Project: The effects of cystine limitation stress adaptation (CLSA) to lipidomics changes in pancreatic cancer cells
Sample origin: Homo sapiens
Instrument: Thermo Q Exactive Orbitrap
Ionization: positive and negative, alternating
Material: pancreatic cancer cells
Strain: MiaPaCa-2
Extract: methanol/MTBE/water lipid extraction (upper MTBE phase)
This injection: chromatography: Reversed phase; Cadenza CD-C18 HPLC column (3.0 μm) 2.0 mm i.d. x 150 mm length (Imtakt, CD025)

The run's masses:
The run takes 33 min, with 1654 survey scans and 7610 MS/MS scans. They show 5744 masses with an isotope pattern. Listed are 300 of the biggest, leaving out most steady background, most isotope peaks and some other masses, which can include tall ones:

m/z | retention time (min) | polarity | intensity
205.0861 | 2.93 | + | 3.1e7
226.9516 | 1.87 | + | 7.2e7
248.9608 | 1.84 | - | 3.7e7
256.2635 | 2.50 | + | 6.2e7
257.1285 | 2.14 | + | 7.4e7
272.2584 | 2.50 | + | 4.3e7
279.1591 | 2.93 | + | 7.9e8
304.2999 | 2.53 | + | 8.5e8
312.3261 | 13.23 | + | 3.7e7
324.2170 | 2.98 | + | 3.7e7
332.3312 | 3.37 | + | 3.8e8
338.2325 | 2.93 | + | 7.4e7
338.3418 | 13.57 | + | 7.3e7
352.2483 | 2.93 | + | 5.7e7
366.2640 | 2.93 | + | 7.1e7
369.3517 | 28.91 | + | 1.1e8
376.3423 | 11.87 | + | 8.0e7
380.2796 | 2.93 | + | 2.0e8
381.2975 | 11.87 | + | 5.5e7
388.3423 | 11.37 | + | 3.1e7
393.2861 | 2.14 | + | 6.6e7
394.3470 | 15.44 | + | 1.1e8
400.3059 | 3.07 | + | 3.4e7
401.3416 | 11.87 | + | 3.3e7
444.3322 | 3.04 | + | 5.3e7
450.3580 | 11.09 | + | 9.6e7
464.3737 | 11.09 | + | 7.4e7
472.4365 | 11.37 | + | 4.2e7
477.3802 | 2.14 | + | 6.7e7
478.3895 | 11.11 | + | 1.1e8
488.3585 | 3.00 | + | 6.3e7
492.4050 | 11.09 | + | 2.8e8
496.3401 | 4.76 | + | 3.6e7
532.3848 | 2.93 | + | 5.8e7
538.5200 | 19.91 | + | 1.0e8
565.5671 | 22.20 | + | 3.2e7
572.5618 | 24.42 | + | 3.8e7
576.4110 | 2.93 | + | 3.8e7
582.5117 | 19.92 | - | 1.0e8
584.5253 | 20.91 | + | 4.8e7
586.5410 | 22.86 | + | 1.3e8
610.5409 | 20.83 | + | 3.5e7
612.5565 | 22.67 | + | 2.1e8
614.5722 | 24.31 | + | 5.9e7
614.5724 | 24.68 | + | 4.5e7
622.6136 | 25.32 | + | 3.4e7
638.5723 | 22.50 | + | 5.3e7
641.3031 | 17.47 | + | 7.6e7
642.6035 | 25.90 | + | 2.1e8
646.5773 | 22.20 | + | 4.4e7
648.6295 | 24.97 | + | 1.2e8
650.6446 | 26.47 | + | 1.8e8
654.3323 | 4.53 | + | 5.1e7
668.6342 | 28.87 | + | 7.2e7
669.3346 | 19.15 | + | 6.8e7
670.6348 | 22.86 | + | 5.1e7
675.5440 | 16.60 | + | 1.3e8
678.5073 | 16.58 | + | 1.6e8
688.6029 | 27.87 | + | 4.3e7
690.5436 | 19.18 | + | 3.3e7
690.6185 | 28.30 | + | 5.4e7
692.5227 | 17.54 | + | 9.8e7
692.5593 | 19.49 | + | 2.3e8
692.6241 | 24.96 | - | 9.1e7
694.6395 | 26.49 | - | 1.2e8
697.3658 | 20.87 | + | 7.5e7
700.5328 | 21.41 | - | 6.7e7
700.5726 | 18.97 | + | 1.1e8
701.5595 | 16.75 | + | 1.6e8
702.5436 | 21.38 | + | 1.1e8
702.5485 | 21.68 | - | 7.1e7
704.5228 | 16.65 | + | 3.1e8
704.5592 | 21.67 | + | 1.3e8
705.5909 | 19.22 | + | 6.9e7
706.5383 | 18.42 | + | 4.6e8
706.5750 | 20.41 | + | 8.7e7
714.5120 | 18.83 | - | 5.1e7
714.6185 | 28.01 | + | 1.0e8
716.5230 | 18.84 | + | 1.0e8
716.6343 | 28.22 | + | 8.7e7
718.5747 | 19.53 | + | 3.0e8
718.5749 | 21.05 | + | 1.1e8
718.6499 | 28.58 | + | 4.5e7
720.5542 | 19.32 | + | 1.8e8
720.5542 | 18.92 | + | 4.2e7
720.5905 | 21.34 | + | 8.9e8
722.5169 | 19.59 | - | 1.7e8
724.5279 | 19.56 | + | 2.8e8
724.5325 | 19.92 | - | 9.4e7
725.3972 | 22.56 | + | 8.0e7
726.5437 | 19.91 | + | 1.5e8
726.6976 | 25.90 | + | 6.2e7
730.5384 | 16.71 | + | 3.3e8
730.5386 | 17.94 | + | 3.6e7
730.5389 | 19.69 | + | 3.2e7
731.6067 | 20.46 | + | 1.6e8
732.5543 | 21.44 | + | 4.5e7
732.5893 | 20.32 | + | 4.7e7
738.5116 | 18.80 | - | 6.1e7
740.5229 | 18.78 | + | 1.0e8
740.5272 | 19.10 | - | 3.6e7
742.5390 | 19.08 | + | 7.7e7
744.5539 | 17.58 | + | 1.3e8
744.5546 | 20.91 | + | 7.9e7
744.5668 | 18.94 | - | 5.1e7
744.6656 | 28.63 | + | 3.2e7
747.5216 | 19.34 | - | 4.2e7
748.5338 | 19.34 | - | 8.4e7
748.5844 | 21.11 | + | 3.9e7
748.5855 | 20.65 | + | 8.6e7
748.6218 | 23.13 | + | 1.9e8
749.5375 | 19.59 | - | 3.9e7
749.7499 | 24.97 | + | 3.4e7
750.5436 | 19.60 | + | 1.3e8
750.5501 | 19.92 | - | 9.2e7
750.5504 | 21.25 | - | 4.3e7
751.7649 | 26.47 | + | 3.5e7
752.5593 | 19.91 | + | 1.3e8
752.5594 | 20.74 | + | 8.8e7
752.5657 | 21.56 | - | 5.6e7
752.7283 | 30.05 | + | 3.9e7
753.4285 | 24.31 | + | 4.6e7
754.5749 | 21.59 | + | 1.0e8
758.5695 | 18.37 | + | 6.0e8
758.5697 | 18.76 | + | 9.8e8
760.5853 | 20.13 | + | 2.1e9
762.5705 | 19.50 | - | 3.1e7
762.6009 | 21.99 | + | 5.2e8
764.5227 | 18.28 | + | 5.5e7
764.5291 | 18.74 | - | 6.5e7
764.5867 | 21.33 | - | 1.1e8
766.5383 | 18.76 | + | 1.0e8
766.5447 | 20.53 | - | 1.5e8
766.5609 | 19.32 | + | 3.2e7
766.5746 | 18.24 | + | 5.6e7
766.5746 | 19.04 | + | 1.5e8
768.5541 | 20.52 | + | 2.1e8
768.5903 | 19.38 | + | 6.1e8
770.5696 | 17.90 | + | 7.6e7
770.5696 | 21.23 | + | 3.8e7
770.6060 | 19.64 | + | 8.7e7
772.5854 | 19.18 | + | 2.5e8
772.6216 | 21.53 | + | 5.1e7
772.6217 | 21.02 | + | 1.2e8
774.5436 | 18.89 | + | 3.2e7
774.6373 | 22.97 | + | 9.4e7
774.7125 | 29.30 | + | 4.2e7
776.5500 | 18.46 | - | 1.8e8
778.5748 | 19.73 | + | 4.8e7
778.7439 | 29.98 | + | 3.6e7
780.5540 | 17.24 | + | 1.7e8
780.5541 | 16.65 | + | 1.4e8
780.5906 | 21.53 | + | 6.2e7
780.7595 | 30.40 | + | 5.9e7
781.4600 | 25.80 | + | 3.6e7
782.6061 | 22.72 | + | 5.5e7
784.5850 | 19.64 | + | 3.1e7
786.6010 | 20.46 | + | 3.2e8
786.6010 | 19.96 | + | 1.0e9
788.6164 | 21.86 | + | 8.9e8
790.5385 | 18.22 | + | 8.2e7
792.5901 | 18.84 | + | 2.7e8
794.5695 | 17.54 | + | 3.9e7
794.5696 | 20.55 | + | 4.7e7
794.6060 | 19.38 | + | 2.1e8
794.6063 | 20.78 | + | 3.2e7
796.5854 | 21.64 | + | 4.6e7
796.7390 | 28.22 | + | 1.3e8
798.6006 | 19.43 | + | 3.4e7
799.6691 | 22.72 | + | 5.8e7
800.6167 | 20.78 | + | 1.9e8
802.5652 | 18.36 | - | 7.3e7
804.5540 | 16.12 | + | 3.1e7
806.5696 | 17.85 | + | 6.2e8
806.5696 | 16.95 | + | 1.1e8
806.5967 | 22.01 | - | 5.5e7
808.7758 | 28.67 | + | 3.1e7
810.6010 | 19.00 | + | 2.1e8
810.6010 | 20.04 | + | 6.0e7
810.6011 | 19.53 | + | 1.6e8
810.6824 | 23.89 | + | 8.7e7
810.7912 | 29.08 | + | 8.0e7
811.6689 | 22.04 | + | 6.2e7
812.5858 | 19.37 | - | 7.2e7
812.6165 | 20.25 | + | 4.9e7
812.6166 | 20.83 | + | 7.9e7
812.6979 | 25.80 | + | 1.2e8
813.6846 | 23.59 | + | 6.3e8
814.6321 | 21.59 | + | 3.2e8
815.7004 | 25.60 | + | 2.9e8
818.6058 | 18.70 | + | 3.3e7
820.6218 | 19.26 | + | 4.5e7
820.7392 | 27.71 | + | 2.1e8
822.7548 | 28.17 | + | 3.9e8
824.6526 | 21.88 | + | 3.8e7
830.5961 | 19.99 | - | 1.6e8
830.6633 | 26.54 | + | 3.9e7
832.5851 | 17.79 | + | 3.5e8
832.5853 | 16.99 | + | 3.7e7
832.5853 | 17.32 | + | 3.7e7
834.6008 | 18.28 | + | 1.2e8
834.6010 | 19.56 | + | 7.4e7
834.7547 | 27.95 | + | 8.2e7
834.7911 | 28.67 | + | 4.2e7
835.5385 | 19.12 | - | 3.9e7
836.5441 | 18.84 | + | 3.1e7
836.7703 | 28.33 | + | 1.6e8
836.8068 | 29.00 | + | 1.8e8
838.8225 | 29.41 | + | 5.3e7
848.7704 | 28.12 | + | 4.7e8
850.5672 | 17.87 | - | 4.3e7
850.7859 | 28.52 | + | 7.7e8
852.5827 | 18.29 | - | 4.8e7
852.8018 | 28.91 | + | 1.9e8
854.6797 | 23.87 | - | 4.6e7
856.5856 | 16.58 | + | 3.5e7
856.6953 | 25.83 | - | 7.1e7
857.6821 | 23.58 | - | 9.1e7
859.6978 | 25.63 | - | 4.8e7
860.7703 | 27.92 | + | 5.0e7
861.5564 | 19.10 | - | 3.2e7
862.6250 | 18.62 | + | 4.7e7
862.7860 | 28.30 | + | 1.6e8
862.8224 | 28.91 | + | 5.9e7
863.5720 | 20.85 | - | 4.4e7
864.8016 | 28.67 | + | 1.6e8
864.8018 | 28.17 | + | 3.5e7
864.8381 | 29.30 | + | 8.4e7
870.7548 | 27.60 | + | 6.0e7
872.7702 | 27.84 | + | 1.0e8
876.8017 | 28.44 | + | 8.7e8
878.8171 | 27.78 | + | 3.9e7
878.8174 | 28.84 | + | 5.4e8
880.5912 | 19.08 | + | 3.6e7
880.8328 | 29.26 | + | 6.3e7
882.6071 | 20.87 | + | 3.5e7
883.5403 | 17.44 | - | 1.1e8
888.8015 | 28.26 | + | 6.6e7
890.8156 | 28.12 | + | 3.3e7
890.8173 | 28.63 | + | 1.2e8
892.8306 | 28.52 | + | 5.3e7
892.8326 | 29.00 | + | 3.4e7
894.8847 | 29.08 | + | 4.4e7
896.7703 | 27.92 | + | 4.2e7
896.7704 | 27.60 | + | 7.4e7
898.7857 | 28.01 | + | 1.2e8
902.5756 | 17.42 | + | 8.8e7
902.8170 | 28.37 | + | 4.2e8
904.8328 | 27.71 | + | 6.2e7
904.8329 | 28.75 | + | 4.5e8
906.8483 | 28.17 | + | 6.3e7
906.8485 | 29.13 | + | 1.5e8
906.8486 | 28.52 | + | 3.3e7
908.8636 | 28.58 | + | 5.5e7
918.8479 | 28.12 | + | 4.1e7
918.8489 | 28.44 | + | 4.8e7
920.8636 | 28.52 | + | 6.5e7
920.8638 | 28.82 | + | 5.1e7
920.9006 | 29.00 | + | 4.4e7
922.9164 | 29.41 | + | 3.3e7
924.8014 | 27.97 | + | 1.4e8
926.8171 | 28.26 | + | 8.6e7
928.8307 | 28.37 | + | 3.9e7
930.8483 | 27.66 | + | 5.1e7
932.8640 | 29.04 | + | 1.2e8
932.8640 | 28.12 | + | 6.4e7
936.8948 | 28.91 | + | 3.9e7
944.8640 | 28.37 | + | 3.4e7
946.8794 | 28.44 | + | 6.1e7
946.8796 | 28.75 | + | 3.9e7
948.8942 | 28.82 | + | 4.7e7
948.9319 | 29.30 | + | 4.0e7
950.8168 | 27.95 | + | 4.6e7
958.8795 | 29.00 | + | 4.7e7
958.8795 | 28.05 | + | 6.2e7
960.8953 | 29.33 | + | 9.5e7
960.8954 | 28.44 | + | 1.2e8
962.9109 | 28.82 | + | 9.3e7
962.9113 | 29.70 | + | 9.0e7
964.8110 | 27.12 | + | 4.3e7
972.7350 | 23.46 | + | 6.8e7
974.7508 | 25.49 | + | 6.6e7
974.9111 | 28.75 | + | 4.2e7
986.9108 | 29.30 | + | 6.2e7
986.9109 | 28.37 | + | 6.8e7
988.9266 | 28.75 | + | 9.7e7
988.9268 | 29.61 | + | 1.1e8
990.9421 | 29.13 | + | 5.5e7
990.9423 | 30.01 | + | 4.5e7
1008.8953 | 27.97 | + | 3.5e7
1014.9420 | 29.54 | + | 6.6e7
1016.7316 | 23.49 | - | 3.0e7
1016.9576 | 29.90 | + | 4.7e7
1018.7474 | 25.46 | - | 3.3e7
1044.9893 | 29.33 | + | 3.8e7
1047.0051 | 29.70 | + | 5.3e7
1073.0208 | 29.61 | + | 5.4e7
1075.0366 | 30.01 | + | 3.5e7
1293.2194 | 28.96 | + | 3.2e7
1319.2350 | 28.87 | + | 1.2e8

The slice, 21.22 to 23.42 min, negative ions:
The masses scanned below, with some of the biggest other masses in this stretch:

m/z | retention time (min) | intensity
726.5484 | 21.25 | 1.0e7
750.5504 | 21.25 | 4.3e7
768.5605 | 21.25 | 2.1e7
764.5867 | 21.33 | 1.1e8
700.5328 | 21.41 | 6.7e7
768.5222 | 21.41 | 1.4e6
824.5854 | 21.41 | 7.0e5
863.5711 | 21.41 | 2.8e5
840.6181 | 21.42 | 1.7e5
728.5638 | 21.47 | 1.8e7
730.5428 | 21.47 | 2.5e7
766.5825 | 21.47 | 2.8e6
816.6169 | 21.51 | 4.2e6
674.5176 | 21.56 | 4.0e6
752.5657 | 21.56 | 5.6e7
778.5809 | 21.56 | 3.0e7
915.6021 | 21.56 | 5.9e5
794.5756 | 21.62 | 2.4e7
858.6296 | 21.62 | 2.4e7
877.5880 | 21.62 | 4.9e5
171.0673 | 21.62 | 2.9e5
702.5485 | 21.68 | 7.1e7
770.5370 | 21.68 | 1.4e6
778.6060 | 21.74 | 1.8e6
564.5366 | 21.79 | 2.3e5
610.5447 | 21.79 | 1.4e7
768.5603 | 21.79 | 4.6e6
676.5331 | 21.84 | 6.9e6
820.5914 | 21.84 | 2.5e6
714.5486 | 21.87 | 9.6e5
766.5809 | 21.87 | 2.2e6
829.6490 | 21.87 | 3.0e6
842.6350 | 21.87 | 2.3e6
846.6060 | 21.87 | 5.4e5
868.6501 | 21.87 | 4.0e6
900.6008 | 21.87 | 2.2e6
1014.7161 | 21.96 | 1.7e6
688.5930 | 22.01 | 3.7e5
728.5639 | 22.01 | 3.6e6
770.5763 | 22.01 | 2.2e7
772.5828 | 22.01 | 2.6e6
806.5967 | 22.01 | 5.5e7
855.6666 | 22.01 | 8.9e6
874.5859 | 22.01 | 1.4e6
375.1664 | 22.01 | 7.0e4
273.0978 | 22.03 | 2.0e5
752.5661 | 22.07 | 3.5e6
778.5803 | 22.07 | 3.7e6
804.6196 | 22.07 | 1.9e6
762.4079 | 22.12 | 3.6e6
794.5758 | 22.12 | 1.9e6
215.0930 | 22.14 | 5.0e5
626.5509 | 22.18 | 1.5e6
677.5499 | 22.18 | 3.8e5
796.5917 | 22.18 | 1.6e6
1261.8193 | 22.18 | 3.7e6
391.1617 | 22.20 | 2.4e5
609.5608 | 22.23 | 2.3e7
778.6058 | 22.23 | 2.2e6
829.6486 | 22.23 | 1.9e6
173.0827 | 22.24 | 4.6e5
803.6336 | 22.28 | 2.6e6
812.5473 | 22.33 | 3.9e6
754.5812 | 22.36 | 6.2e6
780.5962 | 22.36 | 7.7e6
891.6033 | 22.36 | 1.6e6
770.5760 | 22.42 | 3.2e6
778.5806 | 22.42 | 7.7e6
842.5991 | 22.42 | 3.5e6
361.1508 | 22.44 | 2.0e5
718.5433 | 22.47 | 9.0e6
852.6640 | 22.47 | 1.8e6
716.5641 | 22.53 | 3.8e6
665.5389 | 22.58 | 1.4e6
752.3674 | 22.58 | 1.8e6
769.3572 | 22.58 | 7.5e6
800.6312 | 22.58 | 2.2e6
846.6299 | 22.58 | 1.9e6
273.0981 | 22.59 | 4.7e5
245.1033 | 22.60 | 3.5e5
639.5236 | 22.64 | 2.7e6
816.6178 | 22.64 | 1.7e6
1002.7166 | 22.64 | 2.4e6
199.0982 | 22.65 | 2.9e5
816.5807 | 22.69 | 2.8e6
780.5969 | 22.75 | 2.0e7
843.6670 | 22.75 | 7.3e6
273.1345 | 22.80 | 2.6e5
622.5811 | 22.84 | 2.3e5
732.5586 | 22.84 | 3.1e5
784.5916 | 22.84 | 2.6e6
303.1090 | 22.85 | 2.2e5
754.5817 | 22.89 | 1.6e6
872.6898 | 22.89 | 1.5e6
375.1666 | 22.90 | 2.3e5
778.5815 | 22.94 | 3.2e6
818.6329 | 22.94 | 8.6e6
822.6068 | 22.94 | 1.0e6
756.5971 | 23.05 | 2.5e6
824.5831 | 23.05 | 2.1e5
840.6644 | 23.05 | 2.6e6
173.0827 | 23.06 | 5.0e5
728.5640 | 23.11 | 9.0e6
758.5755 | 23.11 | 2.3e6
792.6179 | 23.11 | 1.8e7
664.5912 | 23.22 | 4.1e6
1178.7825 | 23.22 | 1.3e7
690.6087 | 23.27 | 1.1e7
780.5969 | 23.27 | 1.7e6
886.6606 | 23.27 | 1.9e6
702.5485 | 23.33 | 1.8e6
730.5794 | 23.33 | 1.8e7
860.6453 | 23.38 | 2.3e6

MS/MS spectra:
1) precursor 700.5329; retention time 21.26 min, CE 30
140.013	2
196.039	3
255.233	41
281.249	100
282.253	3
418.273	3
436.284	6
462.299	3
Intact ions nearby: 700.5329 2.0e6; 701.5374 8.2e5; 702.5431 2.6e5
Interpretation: Ion C39H75NO7P-, likely [M-H]- of C39H76NO7P; structure open. (p = 0.99). Likely class: Glycerophospholipids.
Peak formulas, by exact mass:
436.284: C21H43NO6P-
281.249: C18H33O2-
255.233: C16H31O2-

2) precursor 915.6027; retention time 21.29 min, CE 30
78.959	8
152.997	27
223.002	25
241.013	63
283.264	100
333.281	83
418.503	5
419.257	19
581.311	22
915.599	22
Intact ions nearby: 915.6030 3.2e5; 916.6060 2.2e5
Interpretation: Fragments are those of a phosphatidylinositol. Mass fits PI 18:0_22:3, C49H89O13P, as [M-H]-.
Peak formulas, by exact mass:
915.599: C49H88O13P- precursor
581.311: C27H50O11P-
419.257: C21H40O6P-
333.281: C22H37O2-
283.264: C18H35O2-
241.013: C6H10O8P-
223.002: C6H8O7P-
152.997: C3H6O5P-
78.959: O3P-

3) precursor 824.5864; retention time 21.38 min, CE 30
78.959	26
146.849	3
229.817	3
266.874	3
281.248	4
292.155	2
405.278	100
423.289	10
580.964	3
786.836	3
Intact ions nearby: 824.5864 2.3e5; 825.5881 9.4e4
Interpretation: The ion is C46H83NO9P-. (p = 0.99). Likely class: Glycerophospholipids.
Peak formulas, by exact mass:
405.278: C21H42O5P-
281.248: C18H33O2-
78.959: O3P-

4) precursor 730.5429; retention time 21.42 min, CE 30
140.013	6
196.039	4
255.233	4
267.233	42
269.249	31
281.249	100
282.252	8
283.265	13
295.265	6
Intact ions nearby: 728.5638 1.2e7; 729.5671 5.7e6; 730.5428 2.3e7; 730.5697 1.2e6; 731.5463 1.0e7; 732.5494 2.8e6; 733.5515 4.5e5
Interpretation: [M-H]- of PE 35:1, C40H78NO8P (rule-based lipid annotation).
Peak formulas, by exact mass:
295.265: C19H35O2-
283.265: C18H35O2-
281.249: C18H33O2-
269.249: C17H33O2-
267.233: C17H31O2-
196.039: C5H11NO5P-
140.013: C2H7NO4P-

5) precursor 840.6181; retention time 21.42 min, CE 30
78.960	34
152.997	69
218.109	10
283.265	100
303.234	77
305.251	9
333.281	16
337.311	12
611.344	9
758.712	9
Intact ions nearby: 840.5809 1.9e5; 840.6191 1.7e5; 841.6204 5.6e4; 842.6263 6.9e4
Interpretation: Tentatively the lipid PC O-38:4 (C46H86NO7P, [M+HCOO]-). (p = 0.54) The spectrum may be mixed.
Peak formulas, by exact mass:
337.311: C22H41O2-
333.281: C22H37O2-
303.234: C20H31O2-
283.265: C18H35O2-
152.997: C3H6O5P-
78.960: O3P-

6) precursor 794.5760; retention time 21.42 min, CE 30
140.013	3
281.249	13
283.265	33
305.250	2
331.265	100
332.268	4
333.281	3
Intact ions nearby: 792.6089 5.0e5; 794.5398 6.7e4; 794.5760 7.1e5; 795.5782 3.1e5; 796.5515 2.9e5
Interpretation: Tentatively the lipid PE 40:4 (C45H82NO8P, [M-H]-). (p = 0.51).
Peak formulas, by exact mass:
331.265: C22H35O2-
283.265: C18H35O2-
281.249: C18H33O2-

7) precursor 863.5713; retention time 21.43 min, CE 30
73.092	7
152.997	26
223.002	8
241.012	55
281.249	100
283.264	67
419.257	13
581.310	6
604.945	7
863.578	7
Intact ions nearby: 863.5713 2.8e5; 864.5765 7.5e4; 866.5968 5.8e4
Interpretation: Ion C45H84O13P-, likely [M-H]- of C45H85O13P; structure open. (p = 0.97). Likely class: Glycerophospholipids.
Peak formulas, by exact mass:
581.310: C27H50O11P-
419.257: C21H40O6P-
283.264: C18H35O2-
281.249: C18H33O2-
241.012: C6H10O8P-
223.002: C6H8O7P-
152.997: C3H6O5P-

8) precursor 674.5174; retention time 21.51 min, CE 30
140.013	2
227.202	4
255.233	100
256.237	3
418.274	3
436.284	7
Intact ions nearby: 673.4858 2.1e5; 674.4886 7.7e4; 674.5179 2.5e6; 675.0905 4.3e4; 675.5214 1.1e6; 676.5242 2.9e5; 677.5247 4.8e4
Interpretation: Ion C37H73NO7P-, likely [M-H]- of C37H74NO7P; structure open. (p = 0.95). Likely class: Glycerophospholipids.
Peak formulas, by exact mass:
436.284: C21H43NO6P-
255.233: C16H31O2-

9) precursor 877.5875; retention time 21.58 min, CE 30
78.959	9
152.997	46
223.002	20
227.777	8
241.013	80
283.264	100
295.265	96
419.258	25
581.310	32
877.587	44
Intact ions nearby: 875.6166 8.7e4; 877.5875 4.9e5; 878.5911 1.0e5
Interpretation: Ion C46H86O13P-, likely [M-H]- of C46H87O13P; structure open. (p = 0.97). Likely class: Glycerophospholipids.
Peak formulas, by exact mass:
877.587: C46H86O13P- precursor
581.310: C27H50O11P-
419.258: C21H40O6P-
295.265: C19H35O2-
283.264: C18H35O2-
241.013: C6H10O8P-
223.002: C6H8O7P-
152.997: C3H6O5P-
78.959: O3P-

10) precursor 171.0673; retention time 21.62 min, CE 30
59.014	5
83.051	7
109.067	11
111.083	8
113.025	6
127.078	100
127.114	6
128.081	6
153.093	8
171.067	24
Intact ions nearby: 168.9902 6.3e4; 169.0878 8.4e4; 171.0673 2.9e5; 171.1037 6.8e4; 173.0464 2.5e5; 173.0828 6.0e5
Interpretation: Ion C8H11O4-, likely [M-H]- of C8H12O4; structure open. (p = 0.78).
Peak formulas, by exact mass:
171.067: C8H11O4- precursor
127.078: C7H11O2- loss of CO2
113.025: C5H5O3- loss of C3H6O
109.067: C7H9O- loss of CH2O3
83.051: C5H7O- loss of C3H4O3
59.014: C2H3O2-

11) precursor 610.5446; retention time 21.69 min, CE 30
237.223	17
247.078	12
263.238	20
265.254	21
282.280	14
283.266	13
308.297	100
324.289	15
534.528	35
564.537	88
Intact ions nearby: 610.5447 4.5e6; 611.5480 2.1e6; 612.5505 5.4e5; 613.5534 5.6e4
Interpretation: The ion is C37H72NO5-. (p = 1.00). Likely class: Sphingolipids.
Peak formulas, by exact mass:
564.537: C36H70NO3- loss of CH2O2
534.528: C35H68NO2- loss of C2H4O3
308.297: C20H38NO-
283.266: C18H35O2-
282.280: C18H36NO-
265.254: C18H33O-
263.238: C18H31O-
237.223: C16H29O-

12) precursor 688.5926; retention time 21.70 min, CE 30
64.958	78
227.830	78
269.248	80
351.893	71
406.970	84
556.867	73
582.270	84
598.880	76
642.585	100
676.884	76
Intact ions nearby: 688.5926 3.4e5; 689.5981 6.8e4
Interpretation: Likely inorganic or metal-containing ion. (p = 0.65)

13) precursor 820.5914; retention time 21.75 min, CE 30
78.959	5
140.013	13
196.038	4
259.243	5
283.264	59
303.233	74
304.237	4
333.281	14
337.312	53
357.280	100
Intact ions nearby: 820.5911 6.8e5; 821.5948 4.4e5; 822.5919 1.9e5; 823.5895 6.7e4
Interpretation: PE 42:5, C47H84NO8P, [M-H]-; phosphatidylethanolamine by its class-specific fragments.
Peak formulas, by exact mass:
357.280: C24H37O2-
337.312: C22H41O2-
333.281: C22H37O2-
303.233: C20H31O2-
283.264: C18H35O2-
259.243: C19H31-
196.038: C5H11NO5P-
140.013: C2H7NO4P-
78.959: O3P-

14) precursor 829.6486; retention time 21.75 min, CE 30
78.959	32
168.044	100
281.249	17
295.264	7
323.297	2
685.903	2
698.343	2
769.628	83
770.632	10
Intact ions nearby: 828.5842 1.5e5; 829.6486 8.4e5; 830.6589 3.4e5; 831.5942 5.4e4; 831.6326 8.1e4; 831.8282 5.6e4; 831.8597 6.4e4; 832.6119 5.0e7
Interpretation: Fragments are those of a sphingomyelin. Mass fits SM 40:2;O2, C45H89N2O6P, as [M+HCOO]-. Sum composition; the individual chains are not resolved.
Peak formulas, by exact mass:
295.264: C19H35O2-
281.249: C18H33O2-
168.044: C4H11NO4P-
78.959: O3P-

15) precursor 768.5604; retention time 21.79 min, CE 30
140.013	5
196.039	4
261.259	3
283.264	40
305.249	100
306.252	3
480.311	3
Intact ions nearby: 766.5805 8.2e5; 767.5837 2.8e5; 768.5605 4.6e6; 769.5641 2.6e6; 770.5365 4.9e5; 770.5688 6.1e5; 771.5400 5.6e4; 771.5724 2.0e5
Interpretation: Ion C43H79NO8P-, likely [M-H]- of C43H80NO8P; structure open. (p = 1.00). Likely class: Glycerophospholipids.
Peak formulas, by exact mass:
305.249: C20H33O2-
283.264: C18H35O2-
140.013: C2H7NO4P-

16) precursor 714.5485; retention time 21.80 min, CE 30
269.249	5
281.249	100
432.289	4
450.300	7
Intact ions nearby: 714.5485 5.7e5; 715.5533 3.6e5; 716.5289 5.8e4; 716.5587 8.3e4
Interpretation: Ion C40H77NO7P-, likely [M-H]- of C40H78NO7P; structure open. (p = 0.99). Likely class: Glycerophospholipids.
Peak formulas, by exact mass:
450.300: C22H45NO6P-
281.249: C18H33O2-
269.249: C17H33O2-

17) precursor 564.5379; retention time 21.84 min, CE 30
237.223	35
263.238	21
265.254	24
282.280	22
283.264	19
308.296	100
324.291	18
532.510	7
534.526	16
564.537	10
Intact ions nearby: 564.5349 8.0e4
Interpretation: Comes out with scan 11, whose fragments include this mass, so it may be a piece formed before the scan. From this scan alone: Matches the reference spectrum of Cer 36:1;O2: C36H71NO3, ion [M-H]-. Class: ceramide.
Peak formulas, by exact mass:
564.537: C36H70NO3- precursor
534.526: C35H68NO2- loss of CH2O
532.510: C35H66NO2- loss of CH4O
324.291: C20H38NO2-
308.296: C20H38NO-
283.264: C18H35O2-
282.280: C18H36NO-
265.254: C18H33O-
263.238: C18H31O-
237.223: C16H29O-

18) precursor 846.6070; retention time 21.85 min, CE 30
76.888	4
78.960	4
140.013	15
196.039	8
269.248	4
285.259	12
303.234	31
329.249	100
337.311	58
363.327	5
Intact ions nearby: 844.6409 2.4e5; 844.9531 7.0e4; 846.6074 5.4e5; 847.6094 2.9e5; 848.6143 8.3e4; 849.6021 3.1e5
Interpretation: PE 22:1_22:5, C49H86NO8P, [M-H]-; phosphatidylethanolamine by its class-specific fragments.
Peak formulas, by exact mass:
363.327: C24H43O2-
337.311: C22H41O2-
329.249: C22H33O2-
303.234: C20H31O2-
285.259: C21H33-
196.039: C5H11NO5P-
140.013: C2H7NO4P-

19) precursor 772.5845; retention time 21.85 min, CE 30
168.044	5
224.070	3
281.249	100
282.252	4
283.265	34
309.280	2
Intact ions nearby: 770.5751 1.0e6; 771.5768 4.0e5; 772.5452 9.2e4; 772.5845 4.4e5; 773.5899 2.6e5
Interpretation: Ion C43H83NO8P-, likely [M-H]- of C43H84NO8P; structure open. (p = 0.99). Likely class: Glycerophospholipids.
Ranked candidates for C43H84NO8P [M-H]-:
PE-NMe2(18:1(11Z)/18:0), CCCCCCC=CCCCCCCCCCC(=O)OCC(COP(=O)(O)OCCN(C)C)OC(=O)CCCCCCCCCCCCCCCCC, p=7%
CCCCCCCCC=CCCCCCCCC(=O)OC(COC(=O)CCCCCCCCCCCCCCCCC)COP(=O)([O-])OC[N+](C)(C)C, p=4%
not listed, p=89%
Peak formulas, by exact mass:
283.265: C18H35O2-
281.249: C18H33O2-
168.044: C4H11NO4P-

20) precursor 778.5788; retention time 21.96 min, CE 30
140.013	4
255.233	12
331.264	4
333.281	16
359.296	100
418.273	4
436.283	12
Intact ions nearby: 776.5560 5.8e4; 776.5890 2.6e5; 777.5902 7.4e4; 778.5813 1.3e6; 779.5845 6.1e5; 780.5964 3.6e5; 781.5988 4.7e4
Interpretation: [M-H]- of C45H82NO7P. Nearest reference: PE O-40:5; the fit is partial. Class: ether phosphatidylethanolamine.
Peak formulas, by exact mass:
418.273: C21H41NO5P-
359.296: C24H39O2-
333.281: C22H37O2-
331.264: C22H35O2-
140.013: C2H7NO4P-

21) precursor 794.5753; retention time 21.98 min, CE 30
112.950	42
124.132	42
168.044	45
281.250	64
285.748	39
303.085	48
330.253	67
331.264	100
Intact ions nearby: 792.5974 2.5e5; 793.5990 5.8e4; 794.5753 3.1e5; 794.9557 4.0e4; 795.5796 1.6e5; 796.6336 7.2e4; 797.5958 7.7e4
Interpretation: Best ion formula, uncertain: C45H81NO8P-. This scan alone may not settle the call.

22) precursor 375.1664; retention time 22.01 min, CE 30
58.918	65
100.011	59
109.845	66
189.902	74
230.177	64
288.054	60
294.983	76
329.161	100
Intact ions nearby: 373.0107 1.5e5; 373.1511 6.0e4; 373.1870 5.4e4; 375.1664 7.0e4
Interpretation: Best ion formula, uncertain: C17H27O9-. Much of the strong signal is not assigned to this ion.

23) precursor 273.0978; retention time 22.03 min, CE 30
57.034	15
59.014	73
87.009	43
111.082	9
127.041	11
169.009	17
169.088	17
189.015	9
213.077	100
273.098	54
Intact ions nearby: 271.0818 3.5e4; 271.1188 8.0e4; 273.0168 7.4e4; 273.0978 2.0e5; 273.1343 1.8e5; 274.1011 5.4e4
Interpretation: The ion is C12H17O7-. (p = 0.99).
Peak formulas, by exact mass:
273.098: C12H17O7- precursor
213.077: C10H13O5- loss of C2H4O2
169.088: C9H13O3-
127.041: C6H7O3-
111.082: C7H11O-
87.009: C3H3O3-
59.014: C2H3O2-
57.034: C3H5O-

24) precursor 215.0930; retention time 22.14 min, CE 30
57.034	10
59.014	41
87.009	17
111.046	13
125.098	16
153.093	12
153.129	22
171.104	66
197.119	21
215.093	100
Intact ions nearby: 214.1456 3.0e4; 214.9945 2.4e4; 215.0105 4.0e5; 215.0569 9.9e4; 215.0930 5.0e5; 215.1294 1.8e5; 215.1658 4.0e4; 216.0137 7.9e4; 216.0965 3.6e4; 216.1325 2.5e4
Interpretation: Best ion formula, uncertain: C10H15O5-. (p = 0.84) The spectrum may be mixed.
Peak formulas, by exact mass:
215.093: C10H15O5- precursor
171.104: C9H15O3- loss of CO2
153.093: C9H13O2- loss of CH2O3
125.098: C8H13O- loss of C2H2O4
111.046: C6H7O2-
87.009: C3H3O3-
59.014: C2H3O2-
57.034: C3H5O-

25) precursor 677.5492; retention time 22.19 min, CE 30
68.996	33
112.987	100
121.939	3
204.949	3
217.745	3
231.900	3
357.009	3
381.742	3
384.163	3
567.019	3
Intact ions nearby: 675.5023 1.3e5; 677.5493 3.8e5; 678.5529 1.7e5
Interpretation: Likely inorganic or metal-containing ion. (p = 0.65)

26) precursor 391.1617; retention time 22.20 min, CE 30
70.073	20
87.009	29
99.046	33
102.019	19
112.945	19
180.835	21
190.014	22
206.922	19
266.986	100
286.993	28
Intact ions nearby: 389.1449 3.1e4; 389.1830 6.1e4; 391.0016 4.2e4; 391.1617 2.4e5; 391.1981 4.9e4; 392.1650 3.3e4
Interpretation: Fragments with one fitting formula: 102.019 C3H4NO3-, 87.009 C3H3O3-. Formula: undetermined. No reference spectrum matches.

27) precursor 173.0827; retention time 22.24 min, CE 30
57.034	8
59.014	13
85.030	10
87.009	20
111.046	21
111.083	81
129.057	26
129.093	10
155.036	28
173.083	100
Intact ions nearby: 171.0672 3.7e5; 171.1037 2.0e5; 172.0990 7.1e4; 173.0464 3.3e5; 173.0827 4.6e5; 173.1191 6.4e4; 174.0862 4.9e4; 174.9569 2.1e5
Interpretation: The ion is C8H13O4-. (p = 0.90).
Peak formulas, by exact mass:
173.083: C8H13O4- precursor
129.093: C7H13O2- loss of CO2
111.083: C7H11O- loss of CH2O3
111.046: C6H7O2- loss of C2H6O2
87.009: C3H3O3- loss of C5H10O
85.030: C4H5O2- loss of C4H8O2
59.014: C2H3O2-
57.034: C3H5O-

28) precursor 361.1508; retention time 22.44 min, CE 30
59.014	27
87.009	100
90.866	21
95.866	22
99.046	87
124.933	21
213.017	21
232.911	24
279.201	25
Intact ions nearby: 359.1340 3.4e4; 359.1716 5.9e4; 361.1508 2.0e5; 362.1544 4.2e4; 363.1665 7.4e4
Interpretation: Best ion formula, uncertain: C16H25O9-. (p = 0.67).
Peak formulas, by exact mass:
99.046: C5H7O2-
87.009: C3H3O3-
59.014: C2H3O2-

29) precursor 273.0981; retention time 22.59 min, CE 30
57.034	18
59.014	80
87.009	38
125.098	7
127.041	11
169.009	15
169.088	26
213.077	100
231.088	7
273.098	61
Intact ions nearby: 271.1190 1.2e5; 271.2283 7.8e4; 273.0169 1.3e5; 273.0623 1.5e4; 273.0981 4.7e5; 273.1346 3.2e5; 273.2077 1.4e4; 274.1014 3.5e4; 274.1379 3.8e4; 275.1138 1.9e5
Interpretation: The ion is C12H17O7-. (p = 0.99).
Peak formulas, by exact mass:
273.098: C12H17O7- precursor
231.088: C10H15O6- loss of C2H2O
213.077: C10H13O5- loss of C2H4O2
169.088: C9H13O3-
127.041: C6H7O3-
125.098: C8H13O-
87.009: C3H3O3-
59.014: C2H3O2-
57.034: C3H5O-

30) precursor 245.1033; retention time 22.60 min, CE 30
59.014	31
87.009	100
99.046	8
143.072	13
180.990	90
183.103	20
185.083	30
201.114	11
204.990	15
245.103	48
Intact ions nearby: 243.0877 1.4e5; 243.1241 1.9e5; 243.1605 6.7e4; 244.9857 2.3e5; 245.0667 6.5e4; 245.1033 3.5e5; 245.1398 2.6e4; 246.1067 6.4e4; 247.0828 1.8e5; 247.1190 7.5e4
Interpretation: The ion is C11H17O6-. (p = 1.00).
Peak formulas, by exact mass:
245.103: C11H17O6- precursor
201.114: C10H17O4- loss of CO2
185.083: C9H13O4- loss of C2H4O2
183.103: C10H15O3- loss of CH2O3
143.072: C7H11O3-
87.009: C3H3O3-
59.014: C2H3O2-

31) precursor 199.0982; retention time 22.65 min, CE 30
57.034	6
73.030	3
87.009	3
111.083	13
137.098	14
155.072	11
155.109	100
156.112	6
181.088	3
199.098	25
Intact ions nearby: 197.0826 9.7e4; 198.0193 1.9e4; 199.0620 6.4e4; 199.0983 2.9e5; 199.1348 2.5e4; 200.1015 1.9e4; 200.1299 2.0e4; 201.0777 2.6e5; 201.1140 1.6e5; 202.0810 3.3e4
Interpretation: Best ion formula, uncertain: C10H15O4-. This ion alone may not settle the call. (p = 0.82).
Peak formulas, by exact mass:
199.098: C10H15O4- precursor
155.109: C9H15O2- loss of CO2
155.072: C8H11O3- loss of C2H4O
137.098: C9H13O- loss of CH2O3
111.083: C7H11O- loss of C3H4O3
57.034: C3H5O-

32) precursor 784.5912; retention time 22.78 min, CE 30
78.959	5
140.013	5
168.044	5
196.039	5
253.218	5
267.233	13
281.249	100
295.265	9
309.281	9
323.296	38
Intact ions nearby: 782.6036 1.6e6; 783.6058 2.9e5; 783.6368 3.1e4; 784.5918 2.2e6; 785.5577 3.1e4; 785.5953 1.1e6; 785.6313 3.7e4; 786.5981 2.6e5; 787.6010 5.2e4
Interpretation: phosphatidylethanolamine; PE 18:1_21:1; C44H84NO8P; [M-H]-.
Peak formulas, by exact mass:
323.296: C21H39O2-
309.281: C20H37O2-
295.265: C19H35O2-
281.249: C18H33O2-
267.233: C17H31O2-
253.218: C16H29O2-
196.039: C5H11NO5P-
168.044: C4H11NO4P-
140.013: C2H7NO4P-
78.959: O3P-

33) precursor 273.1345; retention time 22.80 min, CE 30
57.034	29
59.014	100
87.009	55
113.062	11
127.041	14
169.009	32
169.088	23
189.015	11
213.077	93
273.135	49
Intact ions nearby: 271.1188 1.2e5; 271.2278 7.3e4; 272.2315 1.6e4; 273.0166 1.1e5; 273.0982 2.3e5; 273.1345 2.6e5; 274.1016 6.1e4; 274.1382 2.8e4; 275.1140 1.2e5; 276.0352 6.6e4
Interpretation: Best ion formula, uncertain: C13H21O6-. The call may need more than this one scan. (p = 0.83) The spectrum may be mixed.
Peak formulas, by exact mass:
273.135: C13H21O6- precursor
213.077: C10H13O5- loss of C3H8O
169.088: C9H13O3-
113.062: C6H9O2-
87.009: C3H3O3-
59.014: C2H3O2-
57.034: C3H5O-

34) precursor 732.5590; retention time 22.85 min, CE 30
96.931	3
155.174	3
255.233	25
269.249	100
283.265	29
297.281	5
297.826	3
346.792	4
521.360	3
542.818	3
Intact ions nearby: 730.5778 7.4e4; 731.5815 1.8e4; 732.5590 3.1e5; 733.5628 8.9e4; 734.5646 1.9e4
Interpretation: Ion C40H79NO8P-, likely [M-H]- of C40H80NO8P; structure open. (p = 0.97). Likely class: Glycerophospholipids.
Peak formulas, by exact mass:
297.281: C19H37O2-
283.265: C18H35O2-
269.249: C17H33O2-
255.233: C16H31O2-

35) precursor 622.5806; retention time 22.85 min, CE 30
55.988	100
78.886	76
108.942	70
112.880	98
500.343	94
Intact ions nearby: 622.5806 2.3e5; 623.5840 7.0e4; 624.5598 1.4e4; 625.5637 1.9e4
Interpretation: Likely inorganic or metal-containing ion. (p = 0.65)

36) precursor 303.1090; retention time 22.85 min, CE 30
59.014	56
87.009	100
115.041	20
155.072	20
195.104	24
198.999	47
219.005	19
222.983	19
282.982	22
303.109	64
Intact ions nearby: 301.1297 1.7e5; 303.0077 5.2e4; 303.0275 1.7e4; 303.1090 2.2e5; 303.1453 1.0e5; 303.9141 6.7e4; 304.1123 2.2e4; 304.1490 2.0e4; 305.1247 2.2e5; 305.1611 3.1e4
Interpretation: The ion is C13H19O8-. (p = 0.91).
Peak formulas, by exact mass:
303.109: C13H19O8- precursor
195.104: C11H15O3-
155.072: C8H11O3-
87.009: C3H3O3-
59.014: C2H3O2-

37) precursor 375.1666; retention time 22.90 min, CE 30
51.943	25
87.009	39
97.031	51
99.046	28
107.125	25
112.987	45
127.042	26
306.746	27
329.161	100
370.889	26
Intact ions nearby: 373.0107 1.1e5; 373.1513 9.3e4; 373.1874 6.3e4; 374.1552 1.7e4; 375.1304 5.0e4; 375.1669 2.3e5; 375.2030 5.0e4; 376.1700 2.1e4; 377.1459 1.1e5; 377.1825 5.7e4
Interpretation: Best ion formula, uncertain: C17H27O9-.

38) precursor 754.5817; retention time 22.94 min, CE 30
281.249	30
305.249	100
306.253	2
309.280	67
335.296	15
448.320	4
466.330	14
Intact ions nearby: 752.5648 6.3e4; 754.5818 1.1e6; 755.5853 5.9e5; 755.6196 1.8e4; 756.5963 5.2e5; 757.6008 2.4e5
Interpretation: Ranked ion formulas (unconfirmed): C43H80NO9- 0.26. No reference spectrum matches.

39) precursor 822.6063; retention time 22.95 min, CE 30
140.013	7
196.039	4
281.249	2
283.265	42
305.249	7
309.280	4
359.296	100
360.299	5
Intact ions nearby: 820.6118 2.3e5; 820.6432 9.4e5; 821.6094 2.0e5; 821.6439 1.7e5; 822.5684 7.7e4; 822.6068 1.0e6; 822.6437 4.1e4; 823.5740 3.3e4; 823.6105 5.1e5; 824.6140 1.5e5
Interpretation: [M-H]- of PE 18:0_24:4, C47H86NO8P (rule-based lipid annotation). Double-bond positions are not determined.
Peak formulas, by exact mass:
359.296: C24H39O2-
305.249: C20H33O2-
283.265: C18H35O2-
140.013: C2H7NO4P-

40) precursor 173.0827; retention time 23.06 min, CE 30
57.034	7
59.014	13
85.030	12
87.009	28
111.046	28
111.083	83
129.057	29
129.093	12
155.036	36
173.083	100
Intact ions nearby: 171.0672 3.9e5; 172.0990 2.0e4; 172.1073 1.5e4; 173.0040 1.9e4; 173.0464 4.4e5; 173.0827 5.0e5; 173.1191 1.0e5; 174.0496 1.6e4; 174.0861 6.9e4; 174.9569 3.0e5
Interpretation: The ion is C8H13O4-. (p = 0.90).
Peak formulas, by exact mass:
173.083: C8H13O4- precursor
129.057: C6H9O3- loss of C2H4O
111.083: C7H11O- loss of CH2O3
87.009: C3H3O3- loss of C5H10O
85.030: C4H5O2- loss of C4H8O2
59.014: C2H3O2-
57.034: C3H5O-

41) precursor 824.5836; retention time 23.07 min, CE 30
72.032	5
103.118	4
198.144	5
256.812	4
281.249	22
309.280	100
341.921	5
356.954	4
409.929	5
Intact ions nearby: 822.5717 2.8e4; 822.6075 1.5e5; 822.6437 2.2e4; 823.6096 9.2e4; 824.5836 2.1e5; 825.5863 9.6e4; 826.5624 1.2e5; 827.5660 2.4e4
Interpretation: Best ion formula, uncertain: C46H83NO9P-. (p = 0.79). Likely class: Glycerophospholipids. This ion alone may not settle the call.
Peak formulas, by exact mass:
309.280: C20H37O2-
281.249: C18H33O2-

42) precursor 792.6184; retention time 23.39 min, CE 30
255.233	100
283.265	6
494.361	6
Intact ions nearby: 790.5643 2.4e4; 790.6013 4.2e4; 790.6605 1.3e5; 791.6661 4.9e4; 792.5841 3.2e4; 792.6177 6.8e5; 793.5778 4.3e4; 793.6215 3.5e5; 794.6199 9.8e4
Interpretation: Tentatively the lipid PC O-34:0 (C42H86NO7P, [M+HCOO]-). (p = 0.66).
Peak formulas, by exact mass:
494.361: C25H53NO6P-
283.265: C18H35O2-
255.233: C16H31O2-

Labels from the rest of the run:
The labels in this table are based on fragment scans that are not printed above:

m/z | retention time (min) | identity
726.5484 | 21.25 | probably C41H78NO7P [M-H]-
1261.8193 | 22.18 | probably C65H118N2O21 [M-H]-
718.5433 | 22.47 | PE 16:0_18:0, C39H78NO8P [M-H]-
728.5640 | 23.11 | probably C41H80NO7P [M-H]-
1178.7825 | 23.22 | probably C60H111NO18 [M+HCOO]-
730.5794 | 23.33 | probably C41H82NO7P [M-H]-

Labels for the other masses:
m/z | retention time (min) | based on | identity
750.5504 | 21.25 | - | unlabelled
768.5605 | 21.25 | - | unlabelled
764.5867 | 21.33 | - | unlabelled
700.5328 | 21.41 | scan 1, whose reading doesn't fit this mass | unlabelled
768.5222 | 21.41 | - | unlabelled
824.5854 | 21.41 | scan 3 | C46H83NO9P-
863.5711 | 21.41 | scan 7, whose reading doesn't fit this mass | unlabelled
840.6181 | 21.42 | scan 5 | tentatively PC O-38:4, C46H86NO7P [M+HCOO]- (the spectrum may be mixed)
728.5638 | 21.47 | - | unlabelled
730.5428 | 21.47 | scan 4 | PE 35:1, C40H78NO8P [M-H]-
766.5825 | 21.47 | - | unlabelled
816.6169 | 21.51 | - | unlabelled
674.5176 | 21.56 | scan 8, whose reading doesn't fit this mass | unlabelled
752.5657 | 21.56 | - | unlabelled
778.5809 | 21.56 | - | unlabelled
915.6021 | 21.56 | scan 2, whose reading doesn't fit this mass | unlabelled
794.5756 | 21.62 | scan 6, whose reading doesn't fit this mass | unlabelled
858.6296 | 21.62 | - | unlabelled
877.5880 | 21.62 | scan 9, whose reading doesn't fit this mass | unlabelled
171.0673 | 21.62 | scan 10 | probably C8H12O4 [M-H]-
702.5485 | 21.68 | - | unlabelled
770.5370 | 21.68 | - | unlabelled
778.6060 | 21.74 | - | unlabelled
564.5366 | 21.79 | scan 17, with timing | putatively Cer 36:1;O2, C36H71NO3 [M-H]-, though it may just be an in-source fragment of the molecule that gives 610.5447 (C37H72NO5-)
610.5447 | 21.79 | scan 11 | C37H72NO5-
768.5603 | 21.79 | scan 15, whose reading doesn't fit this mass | unlabelled
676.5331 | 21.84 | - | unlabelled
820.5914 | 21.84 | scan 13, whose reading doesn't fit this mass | unlabelled
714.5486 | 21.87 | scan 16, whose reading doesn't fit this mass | unlabelled
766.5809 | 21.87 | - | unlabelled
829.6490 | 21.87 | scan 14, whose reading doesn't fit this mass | unlabelled
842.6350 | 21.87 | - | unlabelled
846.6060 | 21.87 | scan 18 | PE 22:1_22:5, C49H86NO8P [M-H]-
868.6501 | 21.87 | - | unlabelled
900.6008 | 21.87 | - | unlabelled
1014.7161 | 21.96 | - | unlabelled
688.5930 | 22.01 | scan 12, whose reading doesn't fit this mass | unlabelled
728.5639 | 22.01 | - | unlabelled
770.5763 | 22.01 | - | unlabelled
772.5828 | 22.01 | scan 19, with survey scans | probably an isotope peak of 770.5763, and not the ion that its scan alone suggests
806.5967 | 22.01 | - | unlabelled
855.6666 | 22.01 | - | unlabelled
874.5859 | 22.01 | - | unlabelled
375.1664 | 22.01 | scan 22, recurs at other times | tentatively C17H27O9- (the spectrum may be mixed) (perhaps background, or a peak's tail)
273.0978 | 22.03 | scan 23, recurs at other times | C12H17O7- (perhaps background, or a peak's tail)
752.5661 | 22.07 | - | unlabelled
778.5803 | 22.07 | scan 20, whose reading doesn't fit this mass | unlabelled
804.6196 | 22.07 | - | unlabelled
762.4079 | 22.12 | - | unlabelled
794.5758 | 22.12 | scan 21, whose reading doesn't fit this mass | unlabelled
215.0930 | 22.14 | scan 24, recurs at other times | tentatively C10H15O5- (the spectrum may be mixed) (perhaps background, or a peak's tail)
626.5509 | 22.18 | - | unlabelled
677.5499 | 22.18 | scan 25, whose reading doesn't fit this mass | unlabelled
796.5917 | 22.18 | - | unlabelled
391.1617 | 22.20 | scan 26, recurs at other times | unlabelled (perhaps background, or a peak's tail)
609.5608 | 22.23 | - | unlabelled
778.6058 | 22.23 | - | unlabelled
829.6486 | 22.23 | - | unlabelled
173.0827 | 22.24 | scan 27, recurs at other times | C8H13O4- (perhaps background, or a peak's tail)
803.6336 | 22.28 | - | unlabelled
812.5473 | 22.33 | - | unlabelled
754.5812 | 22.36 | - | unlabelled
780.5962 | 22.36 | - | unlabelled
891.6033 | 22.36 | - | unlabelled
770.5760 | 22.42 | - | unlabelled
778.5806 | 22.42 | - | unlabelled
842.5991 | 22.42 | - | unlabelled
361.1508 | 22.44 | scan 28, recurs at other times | tentatively C16H25O9- (perhaps background, or a peak's tail)
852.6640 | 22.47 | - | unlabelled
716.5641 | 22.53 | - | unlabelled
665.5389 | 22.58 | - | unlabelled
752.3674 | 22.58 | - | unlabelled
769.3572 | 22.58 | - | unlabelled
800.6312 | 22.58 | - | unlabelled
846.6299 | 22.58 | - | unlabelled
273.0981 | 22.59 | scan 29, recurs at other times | C12H17O7- (perhaps background, or a peak's tail)
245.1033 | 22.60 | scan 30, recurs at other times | C11H17O6- (perhaps background, or a peak's tail)
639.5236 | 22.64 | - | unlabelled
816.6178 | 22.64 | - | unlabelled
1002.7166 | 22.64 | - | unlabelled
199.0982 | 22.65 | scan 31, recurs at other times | tentatively C10H15O4- (perhaps background, or a peak's tail)
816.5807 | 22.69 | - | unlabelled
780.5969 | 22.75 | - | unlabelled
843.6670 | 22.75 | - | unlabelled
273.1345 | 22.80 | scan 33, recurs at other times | tentatively C13H21O6- (the spectrum may be mixed) (perhaps background, or a peak's tail)
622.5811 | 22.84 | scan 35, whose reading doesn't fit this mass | unlabelled
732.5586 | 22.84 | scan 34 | probably C40H80NO8P [M-H]-
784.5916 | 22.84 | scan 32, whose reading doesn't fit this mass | unlabelled
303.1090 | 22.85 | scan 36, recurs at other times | C13H19O8- (perhaps background, or a peak's tail)
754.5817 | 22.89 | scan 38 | unlabelled
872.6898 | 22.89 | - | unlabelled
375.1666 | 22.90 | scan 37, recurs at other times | tentatively C17H27O9- (perhaps background, or a peak's tail)
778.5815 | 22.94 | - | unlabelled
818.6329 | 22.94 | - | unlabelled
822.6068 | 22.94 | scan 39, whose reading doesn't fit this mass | unlabelled
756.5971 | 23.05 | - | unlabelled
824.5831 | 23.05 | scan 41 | tentatively C46H83NO9P-
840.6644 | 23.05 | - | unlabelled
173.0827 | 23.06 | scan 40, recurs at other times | C8H13O4- (perhaps background, or a peak's tail)
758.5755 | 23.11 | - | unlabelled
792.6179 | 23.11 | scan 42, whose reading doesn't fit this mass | unlabelled
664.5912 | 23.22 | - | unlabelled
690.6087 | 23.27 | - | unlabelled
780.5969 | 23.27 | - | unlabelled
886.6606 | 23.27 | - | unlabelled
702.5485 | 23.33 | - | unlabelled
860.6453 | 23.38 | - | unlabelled